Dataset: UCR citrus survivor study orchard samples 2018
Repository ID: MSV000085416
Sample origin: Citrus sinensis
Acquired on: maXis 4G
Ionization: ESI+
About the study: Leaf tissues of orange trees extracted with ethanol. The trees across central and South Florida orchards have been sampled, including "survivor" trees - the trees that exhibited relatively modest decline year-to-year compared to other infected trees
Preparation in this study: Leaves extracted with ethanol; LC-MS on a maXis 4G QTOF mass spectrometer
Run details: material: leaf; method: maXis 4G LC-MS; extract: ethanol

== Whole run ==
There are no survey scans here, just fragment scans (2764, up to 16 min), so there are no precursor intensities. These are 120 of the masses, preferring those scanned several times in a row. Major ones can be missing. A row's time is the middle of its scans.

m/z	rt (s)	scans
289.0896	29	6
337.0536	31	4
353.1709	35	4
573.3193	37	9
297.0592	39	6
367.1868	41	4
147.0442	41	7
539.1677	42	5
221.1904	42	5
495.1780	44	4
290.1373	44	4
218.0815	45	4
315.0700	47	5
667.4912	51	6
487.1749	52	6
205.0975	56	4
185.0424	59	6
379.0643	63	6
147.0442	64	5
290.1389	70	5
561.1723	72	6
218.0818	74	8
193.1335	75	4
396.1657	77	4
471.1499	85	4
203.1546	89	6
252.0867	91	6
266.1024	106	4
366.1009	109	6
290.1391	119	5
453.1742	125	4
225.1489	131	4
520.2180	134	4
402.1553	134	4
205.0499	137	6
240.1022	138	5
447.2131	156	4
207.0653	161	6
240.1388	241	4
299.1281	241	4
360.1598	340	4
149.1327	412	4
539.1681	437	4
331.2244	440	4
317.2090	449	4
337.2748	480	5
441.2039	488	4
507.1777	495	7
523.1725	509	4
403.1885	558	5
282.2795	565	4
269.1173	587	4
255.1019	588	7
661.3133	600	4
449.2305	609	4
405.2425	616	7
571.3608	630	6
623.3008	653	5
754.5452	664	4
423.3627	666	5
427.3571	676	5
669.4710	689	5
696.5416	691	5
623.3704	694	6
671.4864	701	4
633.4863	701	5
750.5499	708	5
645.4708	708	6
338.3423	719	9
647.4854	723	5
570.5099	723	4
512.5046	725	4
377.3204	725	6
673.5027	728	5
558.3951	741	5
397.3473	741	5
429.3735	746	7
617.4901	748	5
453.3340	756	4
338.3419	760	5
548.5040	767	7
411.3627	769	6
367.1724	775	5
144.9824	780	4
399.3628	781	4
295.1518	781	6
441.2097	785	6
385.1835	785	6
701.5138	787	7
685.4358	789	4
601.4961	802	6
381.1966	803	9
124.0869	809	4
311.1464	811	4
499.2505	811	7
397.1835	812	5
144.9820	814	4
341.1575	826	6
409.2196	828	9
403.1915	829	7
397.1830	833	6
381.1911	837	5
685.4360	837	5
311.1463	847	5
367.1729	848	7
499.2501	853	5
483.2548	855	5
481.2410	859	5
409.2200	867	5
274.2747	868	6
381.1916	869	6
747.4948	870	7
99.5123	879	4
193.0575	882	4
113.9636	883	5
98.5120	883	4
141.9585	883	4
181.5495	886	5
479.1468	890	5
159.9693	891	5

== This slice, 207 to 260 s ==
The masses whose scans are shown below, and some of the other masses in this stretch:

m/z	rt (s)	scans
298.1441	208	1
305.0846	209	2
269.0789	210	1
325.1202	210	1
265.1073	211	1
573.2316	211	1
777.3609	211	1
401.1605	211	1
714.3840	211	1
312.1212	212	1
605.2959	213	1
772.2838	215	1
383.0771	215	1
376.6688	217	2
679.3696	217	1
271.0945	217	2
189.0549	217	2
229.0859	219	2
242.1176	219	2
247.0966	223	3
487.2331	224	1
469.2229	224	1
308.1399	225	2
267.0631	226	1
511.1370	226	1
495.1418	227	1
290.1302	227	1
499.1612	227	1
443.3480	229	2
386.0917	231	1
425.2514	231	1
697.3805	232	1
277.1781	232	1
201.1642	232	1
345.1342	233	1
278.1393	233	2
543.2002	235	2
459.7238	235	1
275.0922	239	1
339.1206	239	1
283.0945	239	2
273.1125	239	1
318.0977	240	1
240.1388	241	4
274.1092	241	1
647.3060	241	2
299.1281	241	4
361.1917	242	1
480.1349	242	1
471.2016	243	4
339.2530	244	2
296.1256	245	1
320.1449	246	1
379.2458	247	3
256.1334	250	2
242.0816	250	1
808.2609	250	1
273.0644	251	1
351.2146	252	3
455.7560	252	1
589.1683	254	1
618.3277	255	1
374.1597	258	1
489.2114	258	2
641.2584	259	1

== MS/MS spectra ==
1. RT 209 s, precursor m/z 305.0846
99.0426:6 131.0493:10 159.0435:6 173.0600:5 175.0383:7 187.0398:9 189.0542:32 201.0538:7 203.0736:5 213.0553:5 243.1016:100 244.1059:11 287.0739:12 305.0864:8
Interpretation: Level 4: C16H17O4S+.
Assigned peaks: 131.0493 = C9H7O+; 159.0435 = C10H7O2+; 173.0600 = C11H9O2+; 175.0383 = C10H7O3+; 187.0398 = C11H7O3+; 189.0542 = C11H9O3+; 201.0538 = C12H9O3+; 213.0553 = C13H9O3+; 243.1016 = C15H15O3+; 287.0739 = C16H15O3S+; 305.0864 = C16H17O4S+ precursor

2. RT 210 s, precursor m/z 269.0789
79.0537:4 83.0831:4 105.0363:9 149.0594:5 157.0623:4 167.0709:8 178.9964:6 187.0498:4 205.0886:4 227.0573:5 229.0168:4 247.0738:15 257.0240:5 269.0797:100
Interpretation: Low-mass fragments fit 167.0709 C9H11O3+, 79.0537 C6H7+. No confident formula. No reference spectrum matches.

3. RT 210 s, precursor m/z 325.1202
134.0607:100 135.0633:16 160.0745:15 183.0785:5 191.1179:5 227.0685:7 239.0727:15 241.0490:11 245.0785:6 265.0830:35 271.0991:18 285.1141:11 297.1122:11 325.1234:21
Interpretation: Ion formula probably C18H17N2O4+. A better scan would help confirm this.

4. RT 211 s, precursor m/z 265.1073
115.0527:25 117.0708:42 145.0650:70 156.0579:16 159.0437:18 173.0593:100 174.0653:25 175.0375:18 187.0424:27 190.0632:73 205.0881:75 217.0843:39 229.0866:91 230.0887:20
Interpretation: The ion is C14H17O5+. A better scan would help confirm this. Estimated probability 0.97.
Assigned peaks: 145.0650 = C10H9O+; 159.0437 = C10H7O2+; 173.0593 = C11H9O2+; 190.0632 = C11H10O3+•; 229.0866 = C14H13O3+

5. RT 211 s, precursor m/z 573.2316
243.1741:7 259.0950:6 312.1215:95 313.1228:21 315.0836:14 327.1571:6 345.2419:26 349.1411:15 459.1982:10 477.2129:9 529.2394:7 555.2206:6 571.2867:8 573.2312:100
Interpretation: Ion formula probably C28H38NaO11+. Estimated probability 0.60.
Assigned peaks: 243.1741 = C17H23O+; 259.0950 = C13H16NaO4+; 312.1215 = C15H20O7+•; 315.0836 = C15H16NaO6+; 327.1571 = C18H24NaO4+; 345.2419 = C22H33O3+; 349.1411 = C20H22NaO4+; 459.1982 = C23H32NaO8+; 477.2129 = C25H33O9+; 529.2394 = C27H38NaO9+; 555.2206 = C28H36NaO10+; 573.2312 = C28H38NaO11+ precursor

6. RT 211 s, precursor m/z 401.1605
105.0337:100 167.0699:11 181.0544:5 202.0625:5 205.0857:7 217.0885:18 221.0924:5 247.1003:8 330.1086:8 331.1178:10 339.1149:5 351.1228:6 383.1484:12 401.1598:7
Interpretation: C22H25O7+; most likely C22H24O7 as [M+H]+. No structure assigned. A better scan would help confirm this. Estimated probability 0.75.
Assigned peaks: 105.0337 = C7H5O+; 167.0699 = C9H11O3+; 205.0857 = C12H13O3+; 331.1178 = C18H19O6+; 351.1228 = C21H19O5+; 383.1484 = C22H23O6+; 401.1598 = C22H25O7+ precursor

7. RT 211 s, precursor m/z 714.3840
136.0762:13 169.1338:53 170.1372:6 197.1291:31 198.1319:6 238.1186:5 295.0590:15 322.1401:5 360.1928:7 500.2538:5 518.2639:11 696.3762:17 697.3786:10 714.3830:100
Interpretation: C35H52N7O9+; most likely C35H51N7O9 as [M+H]+. No structure assigned. Estimated probability 0.97. Class: Carboxylic acids and derivatives.
Ranked candidates for C35H51N7O9 [M+H]+: 21% CC(C)C1NC(=O)C2CCCN2C(=O)C(C(C)C)NC(=O)C2CCCN2C(=O)C(C(C)O)NC(=O)CNC(=O)C(Cc2ccc(O)cc2)NC1=O (in silico); 79% not listed
Assigned peaks: 136.0762 = C8H10NO+; 169.1338 = C9H17N2O+; 197.1291 = C10H17N2O2+; 238.1186 = C11H16N3O3+; 295.0590 = C17H11O5+; 518.2639 = C30H36N3O5+; 697.3786 = C35H51N7O8+•; 714.3830 = C35H52N7O9+ precursor

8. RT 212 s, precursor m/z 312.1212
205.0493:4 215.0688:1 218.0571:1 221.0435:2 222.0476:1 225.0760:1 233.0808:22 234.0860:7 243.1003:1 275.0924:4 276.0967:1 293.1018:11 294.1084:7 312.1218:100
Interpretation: C16H19NNaO4+; most likely C16H19NO4 as [M+Na]+. No structure assigned. Estimated probability 0.89. Class: Quinolines and derivatives. This ion alone may not settle the call.
Assigned peaks: 205.0493 = C11H9O4+; 233.0808 = C13H13O4+; 243.1003 = C15H15O3+; 312.1218 = C16H19NNaO4+ precursor

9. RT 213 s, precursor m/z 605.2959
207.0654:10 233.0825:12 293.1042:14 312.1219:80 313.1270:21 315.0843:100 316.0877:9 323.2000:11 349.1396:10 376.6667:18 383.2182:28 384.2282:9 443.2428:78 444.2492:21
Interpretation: Ion formula probably C32H45O11+. A better scan would help confirm this.

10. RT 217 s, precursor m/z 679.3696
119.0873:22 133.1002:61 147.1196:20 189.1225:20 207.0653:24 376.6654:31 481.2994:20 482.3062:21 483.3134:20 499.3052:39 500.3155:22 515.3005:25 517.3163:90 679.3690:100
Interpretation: The ion is C36H55O12+.

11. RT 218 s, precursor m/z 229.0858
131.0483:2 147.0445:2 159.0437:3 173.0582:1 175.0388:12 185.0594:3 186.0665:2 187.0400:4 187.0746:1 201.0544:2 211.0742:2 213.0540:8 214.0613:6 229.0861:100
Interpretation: C14H13O3+; most likely C14H12O3 as [M+H]+. No structure assigned. Estimated probability 0.96.
Ranked candidates for C14H12O3 [M+H]+: 19% Seselin, CC1(C)C=Cc2c(ccc3ccc(=O)oc23)O1; 11% Xanthyletin, CC1(C)C=Cc2cc3ccc(=O)oc3cc2O1; 70% not listed
Assigned peaks: 131.0483 = C9H7O+; 147.0445 = C9H7O2+; 159.0437 = C10H7O2+; 175.0388 = C10H7O3+; 185.0594 = C12H9O2+; 186.0665 = C12H10O2+•; 187.0746 = C12H11O2+; 201.0544 = C12H9O3+; 211.0742 = C14H11O2+; 213.0540 = C13H9O3+; 214.0613 = C13H10O3+•; 229.0861 = C14H13O3+ precursor

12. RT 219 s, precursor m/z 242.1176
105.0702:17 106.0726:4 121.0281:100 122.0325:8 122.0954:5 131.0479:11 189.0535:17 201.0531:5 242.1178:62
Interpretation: The ion is C15H16NO2+. A better scan would help confirm this. Estimated probability 0.92.
Assigned peaks: 105.0702 = C8H9+; 121.0281 = C7H5O2+; 122.0954 = C8H12N+; 242.1178 = C15H16NO2+ precursor

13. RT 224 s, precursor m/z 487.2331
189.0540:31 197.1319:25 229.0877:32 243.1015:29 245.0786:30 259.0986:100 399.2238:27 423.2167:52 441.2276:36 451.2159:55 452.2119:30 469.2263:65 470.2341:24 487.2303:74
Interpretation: Ion formula probably C27H35O8+.

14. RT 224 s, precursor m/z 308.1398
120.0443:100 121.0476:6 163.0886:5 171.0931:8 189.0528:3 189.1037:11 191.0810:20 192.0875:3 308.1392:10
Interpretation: C18H18N3O2+; most likely C18H17N3O2 as [M+H]+. No structure assigned. A better scan would help confirm this. Estimated probability 0.78.
Assigned peaks: 120.0443 = C7H6NO+; 191.0810 = C10H11N2O2+; 308.1392 = C18H18N3O2+ precursor

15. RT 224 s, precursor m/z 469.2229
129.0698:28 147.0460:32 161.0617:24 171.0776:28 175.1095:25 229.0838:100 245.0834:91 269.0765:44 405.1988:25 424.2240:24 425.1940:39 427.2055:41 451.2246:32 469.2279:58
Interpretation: Low-mass fragments fit 129.0698 C10H9+. No confident formula. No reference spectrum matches.

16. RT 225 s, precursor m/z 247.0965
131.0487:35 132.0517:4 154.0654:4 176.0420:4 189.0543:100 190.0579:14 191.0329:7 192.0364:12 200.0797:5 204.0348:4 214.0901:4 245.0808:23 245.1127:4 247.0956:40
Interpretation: C14H15O4+; most likely C14H14O4 as [M+H]+. No structure assigned. Estimated probability 0.75.
Ranked candidates for C14H14O4 [M+H]+: 48% 7-methoxy-8-(3-oxobutyl)chromen-2-one, COc1ccc2ccc(=O)oc2c1CCC(C)=O; 4% 3-methoxy-2-(3-oxobutyl)chromen-4-one, COc1c(CCC(C)=O)oc2ccccc2c1=O; 48% not listed
Assigned peaks: 131.0487 = C9H7O+; 189.0543 = C11H9O3+; 191.0329 = C10H7O4+; 247.0956 = C14H15O4+ precursor

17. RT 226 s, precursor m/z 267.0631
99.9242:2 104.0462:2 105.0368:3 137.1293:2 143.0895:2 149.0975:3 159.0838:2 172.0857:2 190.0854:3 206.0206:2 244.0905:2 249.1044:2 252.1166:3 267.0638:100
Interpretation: The ion is C14H12NaO4+. This ion alone may not settle the call.

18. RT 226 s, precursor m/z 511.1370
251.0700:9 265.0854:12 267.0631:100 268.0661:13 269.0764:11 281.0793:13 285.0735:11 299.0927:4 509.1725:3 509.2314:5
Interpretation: The ion is C28H24NaO8+. Estimated probability 0.92. Class: Coumarins and derivatives. This ion alone may not settle the call.
Assigned peaks: 251.0700 = C16H11O3+; 265.0854 = C17H13O3+; 267.0631 = C14H12NaO4+; 285.0735 = C14H14NaO5+

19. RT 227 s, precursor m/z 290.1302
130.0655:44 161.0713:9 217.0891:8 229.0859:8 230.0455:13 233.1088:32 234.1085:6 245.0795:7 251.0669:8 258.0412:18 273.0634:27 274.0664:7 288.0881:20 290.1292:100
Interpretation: Ion formula probably C18H16N3O+. A better scan would help confirm this.

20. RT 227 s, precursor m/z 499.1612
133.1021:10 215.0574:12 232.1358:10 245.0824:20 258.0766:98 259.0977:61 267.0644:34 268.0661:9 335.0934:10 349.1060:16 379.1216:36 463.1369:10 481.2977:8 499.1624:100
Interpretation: The ion is C26H27O10+. A better scan would help confirm this.

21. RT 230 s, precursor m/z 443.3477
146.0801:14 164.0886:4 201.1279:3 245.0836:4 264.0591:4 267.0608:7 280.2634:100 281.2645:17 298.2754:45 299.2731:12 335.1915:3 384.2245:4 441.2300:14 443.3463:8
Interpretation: C24H47N2O5+; most likely C24H46N2O5 as [M+H]+. No structure assigned. A better scan would help confirm this. Estimated probability 0.70.
Ranked candidates for C24H46N2O5 [M+H]+: 24% CCC1CCCC(C)CCC(OC2OC(C)C(O)C(N)C2O)C(CC)CCCNC1=O; 8% CCC1CCCC(CC)C(=O)NCCCC(C)C(OC2OC(C)C(O)C(N)C2O)CC1; 68% not listed
Assigned peaks: 280.2634 = C18H34NO+; 299.2731 = C22H35+; 443.3463 = C24H47N2O5+ precursor

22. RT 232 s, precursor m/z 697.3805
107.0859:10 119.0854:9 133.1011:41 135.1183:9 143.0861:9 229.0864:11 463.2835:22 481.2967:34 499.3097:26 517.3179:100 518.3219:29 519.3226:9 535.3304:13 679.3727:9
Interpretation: The ion is C36H57O13+. A better scan would help confirm this. Estimated probability 0.93.
Assigned peaks: 107.0859 = C8H11+; 119.0854 = C9H11+; 133.1011 = C10H13+; 143.0861 = C11H11+; 229.0864 = C14H13O3+; 499.3097 = C23H47O11+; 517.3179 = C30H45O7+

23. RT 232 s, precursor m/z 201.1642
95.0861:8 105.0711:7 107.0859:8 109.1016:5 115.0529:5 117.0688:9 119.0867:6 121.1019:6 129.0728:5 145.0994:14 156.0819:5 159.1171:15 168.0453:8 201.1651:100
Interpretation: The ion is C15H21+.

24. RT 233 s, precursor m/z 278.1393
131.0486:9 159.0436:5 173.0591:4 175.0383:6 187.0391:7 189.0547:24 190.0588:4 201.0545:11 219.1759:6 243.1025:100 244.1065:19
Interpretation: C15H20NO4+; most likely C15H16O4 as [M+NH4]+. No structure assigned. Estimated probability 1.00. Class: Coumarins and derivatives.
Assigned peaks: 131.0486 = C9H7O+; 159.0436 = C10H7O2+; 175.0383 = C10H7O3+; 189.0547 = C11H9O3+; 201.0545 = C12H9O3+; 243.1025 = C15H15O3+

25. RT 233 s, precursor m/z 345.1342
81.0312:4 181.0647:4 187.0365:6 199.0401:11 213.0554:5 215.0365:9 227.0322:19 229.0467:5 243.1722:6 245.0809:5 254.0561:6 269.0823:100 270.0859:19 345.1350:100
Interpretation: Ion formula probably C19H21O6+. A better scan would help confirm this.

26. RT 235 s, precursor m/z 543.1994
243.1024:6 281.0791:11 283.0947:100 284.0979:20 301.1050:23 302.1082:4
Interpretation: Appears at about the same time as scan 24, and the two masses fit one molecule, C15H16O4, as [M+NH4]+ there and [2M+Na]+ here. That would make the ion C30H32NaO8+.
Assigned peaks: 243.1024 = C15H15O3+; 281.0791 = C15H14NaO4+; 283.0947 = C15H16NaO4+; 301.1050 = C15H18NaO5+

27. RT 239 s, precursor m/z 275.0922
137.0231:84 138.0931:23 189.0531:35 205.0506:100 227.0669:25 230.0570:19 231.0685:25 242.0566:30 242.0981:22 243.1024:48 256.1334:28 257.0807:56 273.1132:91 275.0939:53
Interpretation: Ion formula probably C15H15O5+.

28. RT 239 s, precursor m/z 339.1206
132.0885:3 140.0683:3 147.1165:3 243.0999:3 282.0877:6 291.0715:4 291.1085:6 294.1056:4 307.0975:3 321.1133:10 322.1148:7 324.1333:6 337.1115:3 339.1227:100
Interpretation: Low-mass fragments fit 147.1165 C11H15+. No confident formula. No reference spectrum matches.

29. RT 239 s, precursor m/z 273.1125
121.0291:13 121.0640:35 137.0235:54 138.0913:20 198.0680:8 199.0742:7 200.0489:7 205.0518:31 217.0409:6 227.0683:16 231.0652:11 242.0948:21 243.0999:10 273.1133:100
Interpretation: The ion is C16H17O4+.

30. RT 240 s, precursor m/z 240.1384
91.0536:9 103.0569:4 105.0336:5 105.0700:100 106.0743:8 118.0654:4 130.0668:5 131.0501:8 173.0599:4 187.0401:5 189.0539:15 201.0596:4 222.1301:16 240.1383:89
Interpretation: The ion is C16H18NO+. Estimated probability 1.00.
Assigned peaks: 91.0536 = C7H7+; 105.0336 = C7H5O+; 105.0700 = C8H9+; 118.0654 = C8H8N+; 240.1383 = C16H18NO+ precursor

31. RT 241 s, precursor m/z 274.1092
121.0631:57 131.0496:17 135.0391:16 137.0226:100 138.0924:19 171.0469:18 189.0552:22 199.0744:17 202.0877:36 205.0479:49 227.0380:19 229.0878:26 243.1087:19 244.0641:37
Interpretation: Neutral losses: CH3NO to 229.0878. No confident formula. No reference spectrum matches.

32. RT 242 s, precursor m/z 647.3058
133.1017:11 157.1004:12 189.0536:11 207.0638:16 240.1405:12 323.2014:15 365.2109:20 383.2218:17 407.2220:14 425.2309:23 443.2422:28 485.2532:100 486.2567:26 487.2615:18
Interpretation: Neutral losses: C6H10O5 to 485.2532, C12H20O10 to 323.2014. Low-mass fragments fit 157.1004 C12H13+, 133.1017 C10H13+. No confident formula. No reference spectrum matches.

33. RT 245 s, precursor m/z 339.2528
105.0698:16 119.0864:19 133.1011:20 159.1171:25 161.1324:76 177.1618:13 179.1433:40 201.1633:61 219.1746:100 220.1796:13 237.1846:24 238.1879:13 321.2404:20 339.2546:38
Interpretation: C20H35O4+; most likely C20H34O4 as [M+H]+. No structure assigned. Estimated probability 0.91.
Assigned peaks: 105.0698 = C8H9+; 119.0864 = C9H11+; 133.1011 = C10H13+; 159.1171 = C12H15+; 161.1324 = C12H17+; 179.1433 = C12H19O+; 219.1746 = C15H23O+; 237.1846 = C15H25O2+; 339.2546 = C20H35O4+ precursor

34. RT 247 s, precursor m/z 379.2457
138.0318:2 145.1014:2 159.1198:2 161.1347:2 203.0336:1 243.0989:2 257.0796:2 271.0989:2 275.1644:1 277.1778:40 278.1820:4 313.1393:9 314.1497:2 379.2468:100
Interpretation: C20H36NaO5+; most likely C20H36O5 as [M+Na]+. No structure assigned. Estimated probability 0.79.
Assigned peaks: 145.1014 = C11H13+; 277.1778 = C15H26NaO3+; 379.2468 = C20H36NaO5+ precursor

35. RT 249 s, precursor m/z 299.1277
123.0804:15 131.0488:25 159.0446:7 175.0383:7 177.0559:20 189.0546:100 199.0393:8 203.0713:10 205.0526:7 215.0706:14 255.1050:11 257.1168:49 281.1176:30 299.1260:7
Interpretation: The ion is C18H19O4+. Estimated probability 0.99.
Assigned peaks: 123.0804 = C8H11O+; 131.0488 = C9H7O+; 159.0446 = C10H7O2+; 175.0383 = C10H7O3+; 189.0546 = C11H9O3+; 199.0393 = C12H7O3+; 215.0706 = C13H11O3+; 257.1168 = C16H17O3+; 281.1176 = C18H17O3+; 299.1260 = C18H19O4+ precursor

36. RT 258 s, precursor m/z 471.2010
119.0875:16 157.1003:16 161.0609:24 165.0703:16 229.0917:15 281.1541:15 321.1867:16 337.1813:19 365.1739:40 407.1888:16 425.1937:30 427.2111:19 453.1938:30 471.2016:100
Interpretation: [M+H]+ of C26H30O8; best candidate, uncertain: Limonin, CC1(C)OC2CC(=O)OCC23C1CC(=O)C1(C)C3CCC2(C)C(c3ccoc3)OC(=O)C3OC321.

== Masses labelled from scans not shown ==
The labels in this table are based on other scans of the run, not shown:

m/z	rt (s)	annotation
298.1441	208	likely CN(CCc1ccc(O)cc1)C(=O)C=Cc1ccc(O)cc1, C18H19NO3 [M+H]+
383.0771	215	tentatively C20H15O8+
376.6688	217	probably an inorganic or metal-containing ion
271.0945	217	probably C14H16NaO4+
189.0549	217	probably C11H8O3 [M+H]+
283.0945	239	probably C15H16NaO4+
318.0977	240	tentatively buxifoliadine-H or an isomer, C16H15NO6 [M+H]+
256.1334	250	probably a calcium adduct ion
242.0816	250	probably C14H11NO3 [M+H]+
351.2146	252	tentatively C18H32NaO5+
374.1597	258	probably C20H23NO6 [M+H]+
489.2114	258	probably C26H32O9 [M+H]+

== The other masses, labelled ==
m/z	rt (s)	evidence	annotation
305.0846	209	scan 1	C16H17O4S+
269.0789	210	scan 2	unknown
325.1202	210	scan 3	tentatively C18H17N2O4+
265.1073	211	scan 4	probably C14H17O5+
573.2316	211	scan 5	tentatively C28H38NaO11+
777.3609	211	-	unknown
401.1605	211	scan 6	probably C22H24O7 [M+H]+
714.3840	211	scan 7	probably C35H51N7O9 [M+H]+
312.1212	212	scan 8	probably C16H19NO4 [M+Na]+
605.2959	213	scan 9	tentatively C32H45O11+
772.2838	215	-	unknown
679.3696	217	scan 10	probably C36H55O12+
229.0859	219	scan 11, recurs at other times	probably C14H12O3 [M+H]+ (perhaps background, or a peak's tail)
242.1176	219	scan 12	probably C15H16NO2+
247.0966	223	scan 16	probably C14H14O4 [M+H]+
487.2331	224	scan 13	tentatively C27H35O8+
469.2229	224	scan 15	unknown
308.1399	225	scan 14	probably C18H17N3O2 [M+H]+
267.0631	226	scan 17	probably C14H12NaO4+
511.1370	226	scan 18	probably C28H24NaO8+
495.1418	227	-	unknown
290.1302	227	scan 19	tentatively C18H16N3O+
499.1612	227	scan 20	probably C26H27O10+
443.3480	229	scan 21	probably C24H46N2O5 [M+H]+
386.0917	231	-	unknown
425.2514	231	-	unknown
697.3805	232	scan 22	probably C36H57O13+
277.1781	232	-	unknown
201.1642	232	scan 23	probably C15H21+
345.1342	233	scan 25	tentatively C19H21O6+
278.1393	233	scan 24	probably C15H16O4 [M+NH4]+
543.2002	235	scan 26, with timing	probably [2M+Na]+ of the molecule that gives 278.1393 (C15H16O4)
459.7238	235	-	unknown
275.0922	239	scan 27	tentatively C15H15O5+
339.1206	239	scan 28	unknown
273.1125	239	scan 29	probably C16H17O4+
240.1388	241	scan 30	C16H18NO+
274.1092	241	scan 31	unknown
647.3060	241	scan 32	unknown
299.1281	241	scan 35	C18H19O4+
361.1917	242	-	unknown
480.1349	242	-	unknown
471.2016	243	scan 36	tentatively Limonin, C26H30O8 [M+H]+
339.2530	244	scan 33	probably C20H34O4 [M+H]+
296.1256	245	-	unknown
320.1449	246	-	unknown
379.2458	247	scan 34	probably C20H36O5 [M+Na]+
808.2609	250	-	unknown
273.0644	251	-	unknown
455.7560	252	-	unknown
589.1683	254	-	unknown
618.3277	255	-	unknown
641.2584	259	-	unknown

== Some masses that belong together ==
- At 233 s, 2 masses probably come from one molecule, C15H16O4: 278.1393 [M+NH4]+ and 543.2002 [2M+Na]+.